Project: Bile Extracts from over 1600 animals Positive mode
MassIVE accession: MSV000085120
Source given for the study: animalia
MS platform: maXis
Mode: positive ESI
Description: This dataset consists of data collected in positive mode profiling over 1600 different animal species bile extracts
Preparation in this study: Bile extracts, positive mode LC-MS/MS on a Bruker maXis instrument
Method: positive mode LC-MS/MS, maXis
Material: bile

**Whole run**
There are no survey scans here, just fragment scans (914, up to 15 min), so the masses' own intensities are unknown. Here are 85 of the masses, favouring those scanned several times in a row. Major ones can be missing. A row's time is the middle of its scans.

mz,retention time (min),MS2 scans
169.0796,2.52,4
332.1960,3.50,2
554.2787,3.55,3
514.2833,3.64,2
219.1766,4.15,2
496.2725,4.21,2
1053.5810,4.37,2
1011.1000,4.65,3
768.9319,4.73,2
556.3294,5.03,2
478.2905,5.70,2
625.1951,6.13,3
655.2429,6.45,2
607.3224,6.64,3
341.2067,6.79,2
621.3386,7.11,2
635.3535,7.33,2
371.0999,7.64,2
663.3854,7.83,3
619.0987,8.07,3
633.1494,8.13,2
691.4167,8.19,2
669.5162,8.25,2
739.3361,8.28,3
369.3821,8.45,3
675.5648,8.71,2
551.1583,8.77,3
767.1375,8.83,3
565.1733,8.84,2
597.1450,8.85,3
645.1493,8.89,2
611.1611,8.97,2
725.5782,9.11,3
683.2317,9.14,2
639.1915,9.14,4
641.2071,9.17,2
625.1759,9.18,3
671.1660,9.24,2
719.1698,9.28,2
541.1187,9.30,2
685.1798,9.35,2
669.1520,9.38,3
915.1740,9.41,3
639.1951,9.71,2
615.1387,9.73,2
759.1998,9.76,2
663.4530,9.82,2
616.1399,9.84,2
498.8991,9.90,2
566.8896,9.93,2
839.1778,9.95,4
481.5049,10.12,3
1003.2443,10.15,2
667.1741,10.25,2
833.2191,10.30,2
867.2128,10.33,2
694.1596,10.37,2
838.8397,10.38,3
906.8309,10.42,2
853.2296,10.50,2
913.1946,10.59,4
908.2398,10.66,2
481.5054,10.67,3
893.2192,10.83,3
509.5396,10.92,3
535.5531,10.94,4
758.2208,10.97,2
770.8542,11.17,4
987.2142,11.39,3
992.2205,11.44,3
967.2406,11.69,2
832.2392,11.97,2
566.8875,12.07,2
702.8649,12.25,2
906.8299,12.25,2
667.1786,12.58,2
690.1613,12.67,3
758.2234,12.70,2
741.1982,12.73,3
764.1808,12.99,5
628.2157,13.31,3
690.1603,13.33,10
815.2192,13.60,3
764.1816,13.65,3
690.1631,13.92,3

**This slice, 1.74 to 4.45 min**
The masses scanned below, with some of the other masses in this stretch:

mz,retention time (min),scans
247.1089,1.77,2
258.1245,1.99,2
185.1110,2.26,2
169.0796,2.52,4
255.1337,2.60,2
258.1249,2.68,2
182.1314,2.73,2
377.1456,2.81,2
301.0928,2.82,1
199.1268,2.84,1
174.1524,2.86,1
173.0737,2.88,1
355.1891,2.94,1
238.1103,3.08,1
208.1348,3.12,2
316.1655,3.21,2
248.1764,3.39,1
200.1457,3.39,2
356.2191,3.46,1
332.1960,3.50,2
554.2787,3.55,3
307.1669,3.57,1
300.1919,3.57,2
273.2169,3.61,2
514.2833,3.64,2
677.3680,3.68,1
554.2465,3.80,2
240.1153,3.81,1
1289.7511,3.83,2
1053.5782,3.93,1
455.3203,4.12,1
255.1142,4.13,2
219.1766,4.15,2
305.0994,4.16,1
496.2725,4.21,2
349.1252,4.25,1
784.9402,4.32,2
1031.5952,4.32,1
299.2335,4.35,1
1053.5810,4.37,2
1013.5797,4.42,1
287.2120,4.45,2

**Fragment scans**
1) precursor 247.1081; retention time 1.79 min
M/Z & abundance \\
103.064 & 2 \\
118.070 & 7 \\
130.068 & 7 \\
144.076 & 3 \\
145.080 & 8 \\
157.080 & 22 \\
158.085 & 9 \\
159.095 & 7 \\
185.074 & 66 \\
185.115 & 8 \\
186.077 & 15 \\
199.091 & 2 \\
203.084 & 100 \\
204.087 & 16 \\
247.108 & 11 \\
Ranked ion formulas (unconfirmed): C9H21NaO4P+ 0.68. Top candidate: [M+Na]+ of C9H21O4P.

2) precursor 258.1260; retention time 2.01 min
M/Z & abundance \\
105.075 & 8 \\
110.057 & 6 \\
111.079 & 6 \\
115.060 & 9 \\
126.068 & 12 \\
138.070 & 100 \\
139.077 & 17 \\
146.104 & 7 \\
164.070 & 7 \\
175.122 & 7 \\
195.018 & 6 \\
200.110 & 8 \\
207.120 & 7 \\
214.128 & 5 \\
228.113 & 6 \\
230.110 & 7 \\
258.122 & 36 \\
Ranked ion formulas (unconfirmed): C11H20N3O2S+ 0.18.

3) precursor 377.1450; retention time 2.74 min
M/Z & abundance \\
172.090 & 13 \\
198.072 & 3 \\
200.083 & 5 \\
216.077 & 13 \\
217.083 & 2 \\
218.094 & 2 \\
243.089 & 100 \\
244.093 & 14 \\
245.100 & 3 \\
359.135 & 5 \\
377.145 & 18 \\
Riboflavin, Cc1cc2nc3c(=O)[nH]c(=O)nc-3n(CC(O)C(O)C(O)CO)c2cc1C; C17H20N4O6, [M+H]+. No standard was run. Estimated probability 0.94.
Peak formulas, by exact mass:
- 216.077 C11H10N3O2+ (loss of C6H11NO4)
- 359.135 C17H19N4O5+ (loss of H2O)
- 377.145 C17H21N4O6+ (precursor)
Structure candidates for C17H20N4O6 [M+H]+, most likely first:
- Riboflavin, Cc1cc2nc3c(=O)[nH]c(=O)nc-3n(CC(O)C(O)C(O)CO)c2cc1C: 94%
- something else: 6%

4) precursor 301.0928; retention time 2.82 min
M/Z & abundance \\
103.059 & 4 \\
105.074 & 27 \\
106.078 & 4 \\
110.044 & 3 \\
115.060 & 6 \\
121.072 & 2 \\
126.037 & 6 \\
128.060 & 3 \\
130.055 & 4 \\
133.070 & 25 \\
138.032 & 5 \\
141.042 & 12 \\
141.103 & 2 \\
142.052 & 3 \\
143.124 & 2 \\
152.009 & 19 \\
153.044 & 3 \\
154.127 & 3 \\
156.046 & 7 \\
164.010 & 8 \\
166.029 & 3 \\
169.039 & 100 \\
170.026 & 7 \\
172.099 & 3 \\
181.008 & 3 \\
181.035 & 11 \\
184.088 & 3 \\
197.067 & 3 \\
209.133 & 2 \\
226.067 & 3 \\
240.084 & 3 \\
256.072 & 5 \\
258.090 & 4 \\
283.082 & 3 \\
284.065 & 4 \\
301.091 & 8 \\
Ranked ion formulas (unconfirmed): C9H18N4NaO4S+ 0.14.

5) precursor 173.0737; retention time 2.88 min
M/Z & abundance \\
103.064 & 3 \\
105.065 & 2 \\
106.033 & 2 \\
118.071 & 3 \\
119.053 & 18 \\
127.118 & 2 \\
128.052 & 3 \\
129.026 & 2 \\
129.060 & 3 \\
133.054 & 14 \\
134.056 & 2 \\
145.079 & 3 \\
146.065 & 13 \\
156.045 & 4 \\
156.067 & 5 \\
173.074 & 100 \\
Losses from the precursor: CO to 145.079, CH3NO to 128.052.

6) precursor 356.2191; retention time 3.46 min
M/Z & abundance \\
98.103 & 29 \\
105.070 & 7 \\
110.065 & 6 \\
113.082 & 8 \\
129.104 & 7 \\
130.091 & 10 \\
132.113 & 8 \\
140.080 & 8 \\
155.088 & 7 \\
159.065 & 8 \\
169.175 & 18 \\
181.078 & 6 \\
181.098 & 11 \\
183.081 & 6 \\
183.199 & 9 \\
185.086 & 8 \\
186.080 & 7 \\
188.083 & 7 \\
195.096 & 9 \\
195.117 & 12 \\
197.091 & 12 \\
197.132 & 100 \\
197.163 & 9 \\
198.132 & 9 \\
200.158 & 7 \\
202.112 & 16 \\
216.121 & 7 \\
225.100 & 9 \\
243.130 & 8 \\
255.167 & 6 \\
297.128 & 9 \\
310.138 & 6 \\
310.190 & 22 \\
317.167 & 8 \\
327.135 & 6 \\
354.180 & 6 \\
Ion formula probably C17H30N3O5+. This scan alone may not settle the call. Estimated probability 0.81.
Peak formulas, by exact mass:
- 105.070 C8H9+
- 132.113 C5H14N3O+
- 159.065 C7H11O4+ (loss of C10H19N3O)
- 181.098 C9H13N2O2+ (loss of C8H17NO3)
- 183.081 C13H11O+
- 195.096 C6H15N2O5+ (loss of C11H15N)
- 195.117 C15H15+
- 197.091 C9H13N2O3+ (loss of C8H17NO2)
- 197.132 C15H17+
- 197.163 C11H21N2O+ (loss of C6H9NO4)
- 216.121 C10H18NO4+ (loss of C7H12N2O)
- 225.100 C14H13N2O+
Structure candidates for C17H29N3O5 [M+H]+, most likely first:
- CCC(C)C(NC(=O)C(NC(=O)C1CCC(=O)N1)C(C)CC)C(=O)O (in silico): 4%
- CCC(C)C(NC(=O)C(CC(C)C)NC(=O)C1CCC(=O)N1)C(=O)O (in silico): 3%
- CC(C)CC(NC(=O)C(CC(C)C)NC(=O)C1CCC(=O)N1)C(=O)O (in silico): 3%
- something else: 90%

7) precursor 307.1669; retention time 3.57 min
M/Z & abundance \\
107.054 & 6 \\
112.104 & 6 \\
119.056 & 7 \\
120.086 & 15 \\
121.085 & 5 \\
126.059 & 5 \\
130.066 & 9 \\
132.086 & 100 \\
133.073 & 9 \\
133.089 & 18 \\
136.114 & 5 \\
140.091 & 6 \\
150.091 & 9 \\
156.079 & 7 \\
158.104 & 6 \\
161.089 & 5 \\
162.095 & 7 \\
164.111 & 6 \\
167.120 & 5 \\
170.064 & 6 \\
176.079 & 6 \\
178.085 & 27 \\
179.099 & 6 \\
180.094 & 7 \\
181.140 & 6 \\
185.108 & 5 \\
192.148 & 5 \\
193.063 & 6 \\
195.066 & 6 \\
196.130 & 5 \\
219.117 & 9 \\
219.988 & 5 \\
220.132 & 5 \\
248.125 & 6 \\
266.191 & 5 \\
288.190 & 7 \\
Ion formula probably C16H23N2O4+. This scan alone may not settle the call. Some main peaks are unassigned, so the spectrum may be mixed.

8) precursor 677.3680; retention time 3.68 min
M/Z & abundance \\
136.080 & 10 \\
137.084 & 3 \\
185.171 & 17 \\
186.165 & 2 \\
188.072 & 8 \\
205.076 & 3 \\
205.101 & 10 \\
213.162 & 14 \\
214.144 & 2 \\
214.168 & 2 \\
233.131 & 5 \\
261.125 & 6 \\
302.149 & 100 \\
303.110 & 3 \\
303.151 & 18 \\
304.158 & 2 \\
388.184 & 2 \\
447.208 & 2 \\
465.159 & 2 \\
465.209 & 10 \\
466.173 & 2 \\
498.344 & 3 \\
C36H49N6O7+; most likely C36H48N6O7 as [M+H]+. No structure assigned. Estimated probability 0.94.
Peak formulas, by exact mass:
- 205.101 C16H13+
- 213.162 C16H21+
- 233.131 C18H17+
- 302.149 C16H20N3O3+
Structure candidates for C36H48N6O7 [M+H]+, most likely first:
- CCC(C)C(N)C(=O)NC(C(=O)NC(Cc1ccc(O)cc1)C(=O)N1CCCC1C(=O)NC(Cc1c[nH]c2ccccc12)C(=O)O)C(C)C: 20%
- CCC(C)C(NC(=O)C(N)C(C)C)C(=O)NC(Cc1ccc(O)cc1)C(=O)N1CCCC1C(=O)NC(Cc1c[nH]c2ccccc12)C(=O)O (in silico): 13%
- something else: 67%

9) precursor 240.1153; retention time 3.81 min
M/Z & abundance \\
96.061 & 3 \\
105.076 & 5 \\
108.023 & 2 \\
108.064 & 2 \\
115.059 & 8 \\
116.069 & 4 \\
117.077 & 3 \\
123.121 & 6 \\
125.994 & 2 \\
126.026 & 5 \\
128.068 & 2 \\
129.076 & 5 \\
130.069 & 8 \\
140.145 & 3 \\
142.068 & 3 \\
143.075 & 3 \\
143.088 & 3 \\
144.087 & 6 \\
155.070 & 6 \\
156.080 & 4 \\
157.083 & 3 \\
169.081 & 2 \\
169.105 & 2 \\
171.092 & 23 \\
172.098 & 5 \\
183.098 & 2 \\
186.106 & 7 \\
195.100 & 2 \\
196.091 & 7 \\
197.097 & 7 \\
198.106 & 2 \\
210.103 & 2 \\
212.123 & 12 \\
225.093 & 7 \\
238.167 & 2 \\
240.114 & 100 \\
Ranked ion formulas (unconfirmed): C11H18N3OS+ 0.13. Losses from the precursor: C2H2O to 198.106. Low-mass fragments fit 108.064 C3H10NO3+.

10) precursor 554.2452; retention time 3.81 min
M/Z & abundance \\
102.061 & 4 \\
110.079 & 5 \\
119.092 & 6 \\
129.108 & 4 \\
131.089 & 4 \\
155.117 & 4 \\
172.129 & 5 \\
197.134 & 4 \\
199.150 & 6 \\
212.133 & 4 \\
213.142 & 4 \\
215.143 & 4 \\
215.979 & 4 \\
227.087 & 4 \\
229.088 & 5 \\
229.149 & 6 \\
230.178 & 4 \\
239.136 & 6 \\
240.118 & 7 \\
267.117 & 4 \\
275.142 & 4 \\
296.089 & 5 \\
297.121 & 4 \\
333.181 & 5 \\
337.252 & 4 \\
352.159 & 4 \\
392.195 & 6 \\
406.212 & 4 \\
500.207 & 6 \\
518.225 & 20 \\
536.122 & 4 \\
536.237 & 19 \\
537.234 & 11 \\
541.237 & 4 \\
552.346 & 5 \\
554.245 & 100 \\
Losses from the precursor: H2O to 536.237, 2 H2O to 518.225, C6H10O5 to 392.195.

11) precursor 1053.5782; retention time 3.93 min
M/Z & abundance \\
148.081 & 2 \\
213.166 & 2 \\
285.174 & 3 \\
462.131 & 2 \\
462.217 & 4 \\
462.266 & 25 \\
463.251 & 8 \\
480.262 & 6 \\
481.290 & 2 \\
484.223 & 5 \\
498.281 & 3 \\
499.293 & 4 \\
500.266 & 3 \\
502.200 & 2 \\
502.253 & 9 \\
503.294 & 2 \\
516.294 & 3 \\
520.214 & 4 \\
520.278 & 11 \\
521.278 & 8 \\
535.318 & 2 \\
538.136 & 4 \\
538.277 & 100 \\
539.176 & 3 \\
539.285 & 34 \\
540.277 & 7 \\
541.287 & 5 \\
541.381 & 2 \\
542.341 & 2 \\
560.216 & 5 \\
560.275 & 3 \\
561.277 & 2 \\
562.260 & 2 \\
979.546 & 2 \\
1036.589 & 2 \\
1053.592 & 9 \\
The ion is C52H90N2NaO14S2+. Some main peaks are unassigned, so the spectrum may be mixed.

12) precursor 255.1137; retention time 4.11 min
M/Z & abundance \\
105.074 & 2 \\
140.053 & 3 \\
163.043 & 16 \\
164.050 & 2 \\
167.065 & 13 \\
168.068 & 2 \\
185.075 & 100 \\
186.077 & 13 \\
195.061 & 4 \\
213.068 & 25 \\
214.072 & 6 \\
The ion is C15H15N2O2+. This scan alone may not settle the call. Some main peaks are unassigned, so the spectrum may be mixed.

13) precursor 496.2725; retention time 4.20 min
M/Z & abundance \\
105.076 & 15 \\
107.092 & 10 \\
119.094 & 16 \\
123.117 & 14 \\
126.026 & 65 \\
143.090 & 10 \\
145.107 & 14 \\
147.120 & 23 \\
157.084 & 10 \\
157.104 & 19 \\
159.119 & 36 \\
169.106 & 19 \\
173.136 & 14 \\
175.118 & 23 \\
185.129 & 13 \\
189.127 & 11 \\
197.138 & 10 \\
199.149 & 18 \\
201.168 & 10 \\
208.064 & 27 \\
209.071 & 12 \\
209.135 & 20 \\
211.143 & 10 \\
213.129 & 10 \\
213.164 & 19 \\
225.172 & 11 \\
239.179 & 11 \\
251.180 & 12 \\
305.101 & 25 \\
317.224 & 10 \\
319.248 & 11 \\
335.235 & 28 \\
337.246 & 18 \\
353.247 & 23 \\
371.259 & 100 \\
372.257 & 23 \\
Ion formula probably C26H42NO6S+. Estimated probability 0.88.
Peak formulas, by exact mass:
- 123.117 C9H15+
- 143.090 C8H15S+
- 147.120 C8H19S+
- 157.084 C8H13O3+
- 157.104 C9H17S+
- 159.119 C9H19S+
- 169.106 C10H17S+
- 173.136 C10H21S+
- 189.127 C13H17O+
- 201.168 C12H25S+
- 208.064 C7H14NO4S+
- 209.135 C13H21S+
- 213.164 C16H21+
- 239.179 C18H23+
- 251.180 C19H23+
- 305.101 C16H17O6+
- 317.224 C24H29+
- 319.248 C17H35O5+ (loss of C9H7NOS)
- 335.235 C24H31O+
- 353.247 C24H33O2+
- 372.257 C20H38NO3S+ (loss of C6H4O3)

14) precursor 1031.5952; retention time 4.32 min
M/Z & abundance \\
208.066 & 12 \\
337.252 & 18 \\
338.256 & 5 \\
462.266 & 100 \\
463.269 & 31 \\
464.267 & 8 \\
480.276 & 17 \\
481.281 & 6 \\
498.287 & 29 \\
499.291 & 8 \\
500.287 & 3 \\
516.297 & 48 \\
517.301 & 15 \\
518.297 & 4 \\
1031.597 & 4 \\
The ion is C52H91N2O14S2+. Estimated probability 1.00.

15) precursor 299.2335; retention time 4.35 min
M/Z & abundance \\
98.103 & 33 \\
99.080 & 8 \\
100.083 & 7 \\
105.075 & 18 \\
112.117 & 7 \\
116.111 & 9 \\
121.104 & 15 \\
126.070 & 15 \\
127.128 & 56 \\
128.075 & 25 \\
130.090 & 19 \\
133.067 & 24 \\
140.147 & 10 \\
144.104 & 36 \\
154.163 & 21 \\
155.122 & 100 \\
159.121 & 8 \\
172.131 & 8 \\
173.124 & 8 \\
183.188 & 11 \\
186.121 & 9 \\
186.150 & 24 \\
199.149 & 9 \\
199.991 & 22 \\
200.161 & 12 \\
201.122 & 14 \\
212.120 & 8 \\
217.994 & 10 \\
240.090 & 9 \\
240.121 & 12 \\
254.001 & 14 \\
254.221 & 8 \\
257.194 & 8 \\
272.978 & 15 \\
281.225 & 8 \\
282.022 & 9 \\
Ion formula probably C21H31O+. This scan alone may not settle the call. Some main peaks are unassigned, so the spectrum may be mixed.

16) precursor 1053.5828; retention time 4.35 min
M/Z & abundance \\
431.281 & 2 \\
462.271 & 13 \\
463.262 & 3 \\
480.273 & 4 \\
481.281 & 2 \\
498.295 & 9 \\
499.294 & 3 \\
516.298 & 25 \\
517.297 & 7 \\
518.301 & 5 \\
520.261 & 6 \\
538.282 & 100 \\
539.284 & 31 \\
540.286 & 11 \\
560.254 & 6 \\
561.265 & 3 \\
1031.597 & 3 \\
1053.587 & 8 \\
The ion is C52H90N2NaO14S2+. Some main peaks are unassigned, so the spectrum may be mixed.

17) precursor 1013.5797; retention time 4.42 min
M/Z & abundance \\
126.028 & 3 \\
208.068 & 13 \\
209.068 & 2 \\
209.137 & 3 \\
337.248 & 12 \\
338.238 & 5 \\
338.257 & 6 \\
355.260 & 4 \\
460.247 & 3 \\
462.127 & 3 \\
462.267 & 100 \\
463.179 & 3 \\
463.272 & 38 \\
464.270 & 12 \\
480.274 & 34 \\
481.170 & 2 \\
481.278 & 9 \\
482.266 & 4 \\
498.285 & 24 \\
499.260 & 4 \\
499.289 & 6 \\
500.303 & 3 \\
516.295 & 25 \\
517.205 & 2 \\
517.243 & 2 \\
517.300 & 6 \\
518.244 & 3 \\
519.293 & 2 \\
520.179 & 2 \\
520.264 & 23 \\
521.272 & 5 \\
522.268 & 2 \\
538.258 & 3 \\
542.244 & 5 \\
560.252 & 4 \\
Ion formula probably C52H89N2O13S2+. Another ion of the same compound would help confirm this. Estimated probability 0.66.

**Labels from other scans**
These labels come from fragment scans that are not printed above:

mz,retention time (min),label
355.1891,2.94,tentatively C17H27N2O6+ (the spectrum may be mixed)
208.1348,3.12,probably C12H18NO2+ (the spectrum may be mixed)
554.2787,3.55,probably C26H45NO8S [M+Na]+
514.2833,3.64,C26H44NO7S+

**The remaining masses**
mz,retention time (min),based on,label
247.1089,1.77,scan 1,unknown
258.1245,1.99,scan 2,unknown
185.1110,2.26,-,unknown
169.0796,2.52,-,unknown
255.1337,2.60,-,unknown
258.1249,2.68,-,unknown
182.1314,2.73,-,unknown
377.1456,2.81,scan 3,"Riboflavin, C17H20N4O6 [M+H]+"
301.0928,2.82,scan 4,unknown
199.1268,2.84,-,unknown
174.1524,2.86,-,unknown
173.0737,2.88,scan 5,unknown
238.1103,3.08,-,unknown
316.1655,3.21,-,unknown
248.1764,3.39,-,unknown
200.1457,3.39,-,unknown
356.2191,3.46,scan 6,tentatively C17H30N3O5+
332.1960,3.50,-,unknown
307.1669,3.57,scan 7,tentatively C16H23N2O4+ (the spectrum may be mixed)
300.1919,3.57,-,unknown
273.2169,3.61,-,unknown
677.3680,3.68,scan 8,probably C36H48N6O7 [M+H]+
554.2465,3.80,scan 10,unknown
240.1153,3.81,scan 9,unknown
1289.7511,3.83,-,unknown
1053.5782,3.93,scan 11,probably C52H90N2NaO14S2+ (the spectrum may be mixed)
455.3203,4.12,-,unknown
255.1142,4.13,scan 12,probably C15H15N2O2+ (the spectrum may be mixed)
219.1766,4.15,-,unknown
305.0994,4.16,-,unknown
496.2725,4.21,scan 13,tentatively C26H42NO6S+
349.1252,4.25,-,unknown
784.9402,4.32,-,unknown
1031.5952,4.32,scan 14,C52H91N2O14S2+
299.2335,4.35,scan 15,tentatively C21H31O+ (the spectrum may be mixed)
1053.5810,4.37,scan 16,probably C52H90N2NaO14S2+ (the spectrum may be mixed)
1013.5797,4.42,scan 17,tentatively C52H89N2O13S2+
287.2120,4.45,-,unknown